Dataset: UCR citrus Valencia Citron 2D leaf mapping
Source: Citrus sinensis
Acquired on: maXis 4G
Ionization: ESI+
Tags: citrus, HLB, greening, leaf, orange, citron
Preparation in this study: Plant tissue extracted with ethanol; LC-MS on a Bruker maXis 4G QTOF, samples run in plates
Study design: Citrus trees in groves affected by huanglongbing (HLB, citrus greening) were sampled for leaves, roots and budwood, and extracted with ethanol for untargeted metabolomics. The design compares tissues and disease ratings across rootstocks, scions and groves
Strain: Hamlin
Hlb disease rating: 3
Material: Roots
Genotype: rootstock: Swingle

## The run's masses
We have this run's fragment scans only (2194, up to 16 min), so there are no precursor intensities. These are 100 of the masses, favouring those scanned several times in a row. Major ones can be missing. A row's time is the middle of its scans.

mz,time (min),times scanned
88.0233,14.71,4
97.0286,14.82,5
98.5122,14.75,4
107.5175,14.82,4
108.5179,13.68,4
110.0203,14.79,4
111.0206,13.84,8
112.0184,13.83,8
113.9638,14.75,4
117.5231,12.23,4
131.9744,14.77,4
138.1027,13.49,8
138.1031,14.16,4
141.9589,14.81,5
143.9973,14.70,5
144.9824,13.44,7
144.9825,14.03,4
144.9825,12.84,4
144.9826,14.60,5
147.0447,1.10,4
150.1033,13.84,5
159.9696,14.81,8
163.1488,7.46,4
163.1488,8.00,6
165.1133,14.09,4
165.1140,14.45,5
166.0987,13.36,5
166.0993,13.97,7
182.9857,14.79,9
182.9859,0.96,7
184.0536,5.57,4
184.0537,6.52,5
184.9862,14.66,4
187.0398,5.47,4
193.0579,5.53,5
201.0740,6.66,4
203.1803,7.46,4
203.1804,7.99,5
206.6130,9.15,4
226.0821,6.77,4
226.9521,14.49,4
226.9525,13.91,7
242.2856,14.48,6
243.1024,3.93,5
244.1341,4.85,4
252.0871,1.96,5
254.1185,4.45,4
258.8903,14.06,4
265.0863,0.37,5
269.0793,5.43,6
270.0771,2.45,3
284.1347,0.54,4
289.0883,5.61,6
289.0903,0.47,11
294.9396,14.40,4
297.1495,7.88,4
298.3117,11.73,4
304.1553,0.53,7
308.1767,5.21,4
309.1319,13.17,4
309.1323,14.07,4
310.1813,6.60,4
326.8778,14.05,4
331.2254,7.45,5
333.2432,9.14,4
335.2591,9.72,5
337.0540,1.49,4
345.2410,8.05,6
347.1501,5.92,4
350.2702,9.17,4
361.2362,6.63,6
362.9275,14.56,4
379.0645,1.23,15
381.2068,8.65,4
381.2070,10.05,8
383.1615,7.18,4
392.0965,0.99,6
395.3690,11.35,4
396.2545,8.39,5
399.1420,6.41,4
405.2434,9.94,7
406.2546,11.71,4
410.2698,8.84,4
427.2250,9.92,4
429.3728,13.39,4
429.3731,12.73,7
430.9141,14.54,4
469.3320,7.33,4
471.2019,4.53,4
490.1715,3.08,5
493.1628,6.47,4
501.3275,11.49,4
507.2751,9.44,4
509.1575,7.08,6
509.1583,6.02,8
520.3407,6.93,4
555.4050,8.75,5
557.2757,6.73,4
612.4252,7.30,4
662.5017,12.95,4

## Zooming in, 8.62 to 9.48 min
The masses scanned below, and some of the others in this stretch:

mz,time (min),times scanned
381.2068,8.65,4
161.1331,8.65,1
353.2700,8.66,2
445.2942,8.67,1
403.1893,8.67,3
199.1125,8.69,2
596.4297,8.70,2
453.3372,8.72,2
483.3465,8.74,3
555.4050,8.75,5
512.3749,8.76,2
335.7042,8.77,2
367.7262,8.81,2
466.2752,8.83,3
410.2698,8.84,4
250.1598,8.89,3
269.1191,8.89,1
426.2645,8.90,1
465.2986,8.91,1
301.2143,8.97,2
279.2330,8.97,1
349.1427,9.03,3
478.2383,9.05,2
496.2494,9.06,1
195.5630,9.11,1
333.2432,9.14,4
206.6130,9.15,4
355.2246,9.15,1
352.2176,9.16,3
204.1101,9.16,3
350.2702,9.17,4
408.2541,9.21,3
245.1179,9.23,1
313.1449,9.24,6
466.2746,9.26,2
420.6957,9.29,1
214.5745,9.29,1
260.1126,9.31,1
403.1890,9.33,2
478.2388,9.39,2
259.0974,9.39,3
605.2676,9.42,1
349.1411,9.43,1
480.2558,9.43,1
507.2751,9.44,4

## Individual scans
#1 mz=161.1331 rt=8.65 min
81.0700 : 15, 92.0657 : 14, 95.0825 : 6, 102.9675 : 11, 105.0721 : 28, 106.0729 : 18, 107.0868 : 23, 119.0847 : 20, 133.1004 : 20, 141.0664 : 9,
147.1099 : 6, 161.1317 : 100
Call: The ion is C12H17+. This scan alone may not settle the call.

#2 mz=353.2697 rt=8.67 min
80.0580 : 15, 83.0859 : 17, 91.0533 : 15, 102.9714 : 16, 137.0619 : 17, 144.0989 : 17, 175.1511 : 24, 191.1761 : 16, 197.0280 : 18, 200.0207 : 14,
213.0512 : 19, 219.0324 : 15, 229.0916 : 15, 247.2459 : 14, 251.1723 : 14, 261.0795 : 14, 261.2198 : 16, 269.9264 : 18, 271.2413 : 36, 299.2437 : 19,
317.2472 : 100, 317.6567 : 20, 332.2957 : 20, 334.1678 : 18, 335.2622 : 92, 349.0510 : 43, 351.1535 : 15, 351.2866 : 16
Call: Tentative composition C21H37O4+. Much of the strong signal is not assigned to this ion.

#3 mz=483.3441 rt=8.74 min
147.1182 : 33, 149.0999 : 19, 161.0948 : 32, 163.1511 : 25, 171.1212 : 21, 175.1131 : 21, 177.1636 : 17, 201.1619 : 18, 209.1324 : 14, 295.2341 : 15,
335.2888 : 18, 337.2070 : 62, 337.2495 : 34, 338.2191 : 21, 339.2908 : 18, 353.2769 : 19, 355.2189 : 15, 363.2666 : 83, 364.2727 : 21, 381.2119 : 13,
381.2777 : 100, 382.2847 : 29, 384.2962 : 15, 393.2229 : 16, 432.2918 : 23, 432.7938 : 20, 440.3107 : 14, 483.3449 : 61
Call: Tentative composition C31H47O4+. This scan alone may not settle the call.

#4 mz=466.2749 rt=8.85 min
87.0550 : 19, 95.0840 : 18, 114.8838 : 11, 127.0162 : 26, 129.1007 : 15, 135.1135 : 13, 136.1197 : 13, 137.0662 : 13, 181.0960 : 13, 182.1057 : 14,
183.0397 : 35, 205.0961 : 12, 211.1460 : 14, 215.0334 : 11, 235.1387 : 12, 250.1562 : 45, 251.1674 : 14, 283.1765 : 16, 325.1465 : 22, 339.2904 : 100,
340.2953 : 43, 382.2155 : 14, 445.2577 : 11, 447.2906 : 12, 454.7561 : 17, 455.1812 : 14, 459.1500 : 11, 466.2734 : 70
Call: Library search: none. No confident formula. By mass alone: 87.0550 C3H7N2O+.

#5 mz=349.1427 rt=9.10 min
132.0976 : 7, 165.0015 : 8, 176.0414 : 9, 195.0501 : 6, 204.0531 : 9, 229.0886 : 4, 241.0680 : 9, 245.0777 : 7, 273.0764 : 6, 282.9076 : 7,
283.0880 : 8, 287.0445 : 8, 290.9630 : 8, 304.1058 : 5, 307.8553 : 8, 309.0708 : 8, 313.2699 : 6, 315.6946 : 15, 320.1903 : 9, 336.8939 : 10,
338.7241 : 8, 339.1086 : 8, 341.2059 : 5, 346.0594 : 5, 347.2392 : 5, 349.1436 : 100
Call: The ion is C20H22NaO4+. This ion alone may not settle the call.

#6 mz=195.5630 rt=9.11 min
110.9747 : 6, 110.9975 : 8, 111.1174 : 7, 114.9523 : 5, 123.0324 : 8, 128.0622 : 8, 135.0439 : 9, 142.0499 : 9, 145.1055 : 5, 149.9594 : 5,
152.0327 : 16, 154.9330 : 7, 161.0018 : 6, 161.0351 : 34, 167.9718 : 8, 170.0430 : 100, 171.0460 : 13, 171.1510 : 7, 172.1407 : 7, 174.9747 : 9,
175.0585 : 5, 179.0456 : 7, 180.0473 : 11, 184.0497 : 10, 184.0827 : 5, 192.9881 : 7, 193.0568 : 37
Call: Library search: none. No confident formula.

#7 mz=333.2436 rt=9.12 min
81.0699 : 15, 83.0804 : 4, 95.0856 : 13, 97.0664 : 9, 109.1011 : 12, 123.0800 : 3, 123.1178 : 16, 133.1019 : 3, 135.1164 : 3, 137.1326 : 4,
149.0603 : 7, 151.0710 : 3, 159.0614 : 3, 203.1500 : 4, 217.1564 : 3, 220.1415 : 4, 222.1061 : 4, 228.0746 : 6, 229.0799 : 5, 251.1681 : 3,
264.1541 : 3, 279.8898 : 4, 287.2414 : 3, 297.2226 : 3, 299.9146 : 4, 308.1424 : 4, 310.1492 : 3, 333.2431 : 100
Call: Tentative composition C21H33O3+.

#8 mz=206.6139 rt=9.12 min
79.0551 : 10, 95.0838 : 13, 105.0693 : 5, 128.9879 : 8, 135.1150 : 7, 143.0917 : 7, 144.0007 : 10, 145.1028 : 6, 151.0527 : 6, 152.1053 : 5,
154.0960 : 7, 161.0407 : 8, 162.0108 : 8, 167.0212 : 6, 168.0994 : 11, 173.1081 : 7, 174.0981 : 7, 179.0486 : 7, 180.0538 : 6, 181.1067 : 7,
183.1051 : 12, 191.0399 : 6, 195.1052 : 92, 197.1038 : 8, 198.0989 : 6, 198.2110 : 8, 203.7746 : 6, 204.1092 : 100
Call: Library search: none. No confident formula.

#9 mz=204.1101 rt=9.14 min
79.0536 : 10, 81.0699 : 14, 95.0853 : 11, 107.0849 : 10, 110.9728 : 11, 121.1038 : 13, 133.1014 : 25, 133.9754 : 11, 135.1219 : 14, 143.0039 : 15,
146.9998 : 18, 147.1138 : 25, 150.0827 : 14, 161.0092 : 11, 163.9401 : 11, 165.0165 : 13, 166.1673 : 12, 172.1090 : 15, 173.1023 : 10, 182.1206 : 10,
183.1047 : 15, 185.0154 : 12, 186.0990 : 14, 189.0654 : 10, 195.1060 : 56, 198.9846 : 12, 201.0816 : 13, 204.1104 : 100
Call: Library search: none. No confident formula. Losses from the precursor: H2O to 186.0990.

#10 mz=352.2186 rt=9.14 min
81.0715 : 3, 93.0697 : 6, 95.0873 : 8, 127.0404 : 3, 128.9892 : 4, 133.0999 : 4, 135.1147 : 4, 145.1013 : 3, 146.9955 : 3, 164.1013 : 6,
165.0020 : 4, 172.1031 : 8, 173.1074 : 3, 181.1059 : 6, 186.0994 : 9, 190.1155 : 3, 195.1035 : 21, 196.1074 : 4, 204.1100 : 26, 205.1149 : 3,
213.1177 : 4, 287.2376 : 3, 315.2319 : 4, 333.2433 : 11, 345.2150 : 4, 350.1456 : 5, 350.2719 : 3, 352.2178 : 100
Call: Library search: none. No confident formula. By mass alone: 95.0873 C7H11+, 81.0715 C6H9+.

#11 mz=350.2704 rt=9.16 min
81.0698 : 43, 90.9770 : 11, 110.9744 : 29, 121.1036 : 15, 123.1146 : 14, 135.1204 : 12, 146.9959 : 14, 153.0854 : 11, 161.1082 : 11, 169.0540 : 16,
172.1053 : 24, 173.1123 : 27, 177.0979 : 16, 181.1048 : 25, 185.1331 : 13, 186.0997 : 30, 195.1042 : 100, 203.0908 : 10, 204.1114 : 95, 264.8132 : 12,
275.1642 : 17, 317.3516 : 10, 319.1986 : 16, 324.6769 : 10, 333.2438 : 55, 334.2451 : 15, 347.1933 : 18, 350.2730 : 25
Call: Tentative composition C21H36NO3+. Much of the strong signal is not assigned to this ion.

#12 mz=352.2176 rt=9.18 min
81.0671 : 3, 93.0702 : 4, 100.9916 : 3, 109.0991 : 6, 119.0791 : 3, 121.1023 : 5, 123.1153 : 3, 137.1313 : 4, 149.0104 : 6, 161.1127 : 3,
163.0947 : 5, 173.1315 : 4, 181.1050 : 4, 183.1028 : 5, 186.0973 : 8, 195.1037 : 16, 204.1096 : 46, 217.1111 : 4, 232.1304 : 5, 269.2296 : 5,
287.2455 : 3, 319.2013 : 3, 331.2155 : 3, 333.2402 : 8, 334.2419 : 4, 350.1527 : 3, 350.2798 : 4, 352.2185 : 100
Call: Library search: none. No confident formula. By mass alone: 121.1023 C9H13+, 93.0702 C7H9+.

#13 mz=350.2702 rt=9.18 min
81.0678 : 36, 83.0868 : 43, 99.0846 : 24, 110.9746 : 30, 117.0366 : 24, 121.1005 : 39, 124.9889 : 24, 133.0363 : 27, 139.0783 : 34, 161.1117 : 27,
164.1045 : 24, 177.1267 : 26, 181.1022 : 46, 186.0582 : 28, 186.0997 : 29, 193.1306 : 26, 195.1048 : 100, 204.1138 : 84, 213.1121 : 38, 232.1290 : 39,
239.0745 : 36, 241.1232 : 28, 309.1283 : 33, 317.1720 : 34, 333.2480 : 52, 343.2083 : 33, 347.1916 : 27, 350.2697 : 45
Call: Tentative composition C21H36NO3+. This scan alone may not settle the call. Much of the strong signal is not assigned to this ion.

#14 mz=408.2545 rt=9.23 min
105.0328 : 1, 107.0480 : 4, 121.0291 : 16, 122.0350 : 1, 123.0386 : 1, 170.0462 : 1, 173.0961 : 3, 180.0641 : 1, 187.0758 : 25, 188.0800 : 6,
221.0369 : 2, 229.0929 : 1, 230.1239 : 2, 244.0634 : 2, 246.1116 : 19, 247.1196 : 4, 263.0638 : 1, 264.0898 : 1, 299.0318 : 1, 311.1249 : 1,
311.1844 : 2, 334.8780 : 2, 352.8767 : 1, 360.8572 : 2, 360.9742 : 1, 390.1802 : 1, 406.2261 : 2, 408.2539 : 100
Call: Tentative composition C26H34NO3+. This scan alone may not settle the call.
Fragment ions: 408.2539 precursor; 246.1116 C14H16NO3+; 187.0758 C12H11O2+; 173.0961 C12H13O+; 121.0291 C7H5O2+; 107.0480 C7H7O+; 105.0328 C7H5O+

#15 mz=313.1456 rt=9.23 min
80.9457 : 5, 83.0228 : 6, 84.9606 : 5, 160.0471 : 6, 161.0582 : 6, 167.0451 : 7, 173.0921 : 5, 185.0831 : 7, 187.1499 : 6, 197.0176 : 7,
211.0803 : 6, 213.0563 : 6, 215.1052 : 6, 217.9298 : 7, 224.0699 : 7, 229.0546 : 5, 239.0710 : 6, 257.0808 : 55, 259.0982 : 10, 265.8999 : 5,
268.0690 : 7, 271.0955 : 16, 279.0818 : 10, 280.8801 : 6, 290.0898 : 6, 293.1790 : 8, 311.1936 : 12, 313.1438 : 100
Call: Tentative composition C19H21O4+.

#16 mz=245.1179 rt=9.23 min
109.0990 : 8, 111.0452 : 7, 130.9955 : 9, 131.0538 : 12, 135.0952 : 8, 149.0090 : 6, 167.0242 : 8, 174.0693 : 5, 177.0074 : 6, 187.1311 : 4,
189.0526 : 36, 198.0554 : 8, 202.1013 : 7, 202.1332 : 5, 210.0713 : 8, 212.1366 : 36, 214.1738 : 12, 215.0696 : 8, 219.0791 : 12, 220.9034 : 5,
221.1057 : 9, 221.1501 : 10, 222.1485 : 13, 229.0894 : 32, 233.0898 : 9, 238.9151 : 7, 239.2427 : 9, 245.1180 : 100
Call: The ion is C15H17O3+. This scan alone may not settle the call. Much of the strong signal is not assigned to this ion.

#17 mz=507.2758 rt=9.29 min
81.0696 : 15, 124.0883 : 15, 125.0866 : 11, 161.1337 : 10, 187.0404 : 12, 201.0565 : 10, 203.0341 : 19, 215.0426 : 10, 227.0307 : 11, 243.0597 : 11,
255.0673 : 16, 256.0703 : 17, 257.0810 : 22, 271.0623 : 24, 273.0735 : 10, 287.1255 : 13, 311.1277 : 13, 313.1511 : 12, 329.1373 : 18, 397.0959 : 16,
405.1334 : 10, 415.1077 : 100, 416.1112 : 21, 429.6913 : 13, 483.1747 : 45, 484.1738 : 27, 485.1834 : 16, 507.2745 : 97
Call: Tentative composition C31H39O6+. This scan alone may not settle the call. Much of the strong signal is not assigned to this ion.

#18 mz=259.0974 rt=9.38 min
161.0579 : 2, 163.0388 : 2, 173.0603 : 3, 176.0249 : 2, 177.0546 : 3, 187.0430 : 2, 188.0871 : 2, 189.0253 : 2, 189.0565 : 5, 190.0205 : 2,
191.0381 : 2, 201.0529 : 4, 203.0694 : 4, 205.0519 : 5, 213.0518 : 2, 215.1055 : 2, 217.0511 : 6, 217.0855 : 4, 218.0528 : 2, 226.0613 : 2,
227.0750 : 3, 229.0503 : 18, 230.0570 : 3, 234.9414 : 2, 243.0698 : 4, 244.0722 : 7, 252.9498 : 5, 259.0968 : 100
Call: Ion C15H15O4+, likely [M+H]+ of C15H14O4; structure open.
Chance of each structure for C15H14O4 [M+H]+: Xanthoxyletin, COc1c2c(cc3oc(=O)ccc13)OC(C)(C)C=C2: 0.24; 5-Methoxyseselin, COc1cc2c(c3oc(=O)ccc13)C=CC(C)(C)O2: 0.07; not listed: 0.69
Fragment ions: 259.0968 precursor; 229.0503 C13H9O4+; 217.0855 C13H13O3+; 217.0511 C12H9O4+; 215.1055 C14H15O2+; 205.0519 C11H9O4+; 203.0694 C12H11O3+; 189.0565 C11H9O3+; 177.0546 C10H9O3+; 173.0603 C11H9O2+; 163.0388 C9H7O3+

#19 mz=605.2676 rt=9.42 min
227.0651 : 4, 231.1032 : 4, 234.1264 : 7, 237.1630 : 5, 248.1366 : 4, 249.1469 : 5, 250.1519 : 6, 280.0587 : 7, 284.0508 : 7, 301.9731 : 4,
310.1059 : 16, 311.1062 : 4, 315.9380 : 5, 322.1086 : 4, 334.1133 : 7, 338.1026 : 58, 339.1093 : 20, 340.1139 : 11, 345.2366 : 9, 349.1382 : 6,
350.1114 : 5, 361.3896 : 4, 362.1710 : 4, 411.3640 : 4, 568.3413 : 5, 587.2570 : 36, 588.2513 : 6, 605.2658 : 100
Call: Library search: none. Tentative formulas, best first: C30H41N2O11+, score 0.28; C37H37N2O6+, score 0.24. Losses from the precursor: H2O to 587.2570.

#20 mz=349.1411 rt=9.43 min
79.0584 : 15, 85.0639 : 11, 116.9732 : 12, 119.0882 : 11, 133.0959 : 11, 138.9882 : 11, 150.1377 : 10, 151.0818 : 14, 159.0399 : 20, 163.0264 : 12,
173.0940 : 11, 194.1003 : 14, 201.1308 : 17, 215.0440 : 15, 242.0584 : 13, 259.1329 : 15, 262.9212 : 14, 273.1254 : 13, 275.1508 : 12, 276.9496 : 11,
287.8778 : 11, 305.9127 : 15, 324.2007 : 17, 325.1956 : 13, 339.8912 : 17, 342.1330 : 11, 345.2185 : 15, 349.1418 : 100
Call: Tentative composition C20H22NaO4+. This ion alone may not settle the call. Much of the strong signal is not assigned to this ion.

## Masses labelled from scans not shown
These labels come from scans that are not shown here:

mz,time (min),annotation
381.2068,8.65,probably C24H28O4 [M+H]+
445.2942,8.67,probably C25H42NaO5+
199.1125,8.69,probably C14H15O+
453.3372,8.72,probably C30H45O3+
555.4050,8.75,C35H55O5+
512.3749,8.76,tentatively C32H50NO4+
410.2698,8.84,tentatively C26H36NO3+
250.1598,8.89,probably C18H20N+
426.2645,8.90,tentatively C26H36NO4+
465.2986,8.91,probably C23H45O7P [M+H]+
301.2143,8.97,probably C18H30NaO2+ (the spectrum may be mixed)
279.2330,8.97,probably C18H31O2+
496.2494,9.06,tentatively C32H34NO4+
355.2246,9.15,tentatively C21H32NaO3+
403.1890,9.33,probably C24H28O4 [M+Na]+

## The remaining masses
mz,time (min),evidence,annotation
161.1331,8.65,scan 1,probably C12H17+
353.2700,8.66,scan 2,tentatively C21H37O4+ (the spectrum may be mixed)
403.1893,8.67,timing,probably [M+Na]+ of the molecule that gives 381.2068 (C24H28O4)
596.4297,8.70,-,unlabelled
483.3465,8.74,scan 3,tentatively C31H47O4+
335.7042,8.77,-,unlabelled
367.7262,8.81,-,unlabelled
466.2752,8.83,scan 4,unlabelled
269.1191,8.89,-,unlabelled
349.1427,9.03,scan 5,probably C20H22NaO4+
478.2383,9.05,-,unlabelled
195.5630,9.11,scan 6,unlabelled
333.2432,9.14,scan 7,tentatively C21H33O3+
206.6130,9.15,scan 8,unlabelled
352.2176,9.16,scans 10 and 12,unlabelled
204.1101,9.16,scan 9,unlabelled
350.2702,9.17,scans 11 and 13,tentatively C21H36NO3+ (the spectrum may be mixed)
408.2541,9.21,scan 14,tentatively C26H34NO3+
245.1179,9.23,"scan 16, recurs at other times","probably C15H17O3+ (the spectrum may be mixed) (perhaps background, or a peak's tail)"
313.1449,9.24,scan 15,tentatively C19H21O4+
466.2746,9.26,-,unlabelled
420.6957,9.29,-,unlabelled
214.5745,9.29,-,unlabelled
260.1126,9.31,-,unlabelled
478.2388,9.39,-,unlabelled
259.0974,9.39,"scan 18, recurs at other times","probably C15H14O4 [M+H]+ (perhaps background, or a peak's tail)"
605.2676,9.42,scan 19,unlabelled
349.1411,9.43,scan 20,tentatively C20H22NaO4+ (the spectrum may be mixed)
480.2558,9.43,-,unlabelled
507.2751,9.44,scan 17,tentatively C31H39O6+ (the spectrum may be mixed)

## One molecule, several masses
- At 8.65 min, 2 masses probably come from one molecule, C24H28O4: 381.2068 [M+H]+ and 403.1893 [M+Na]+.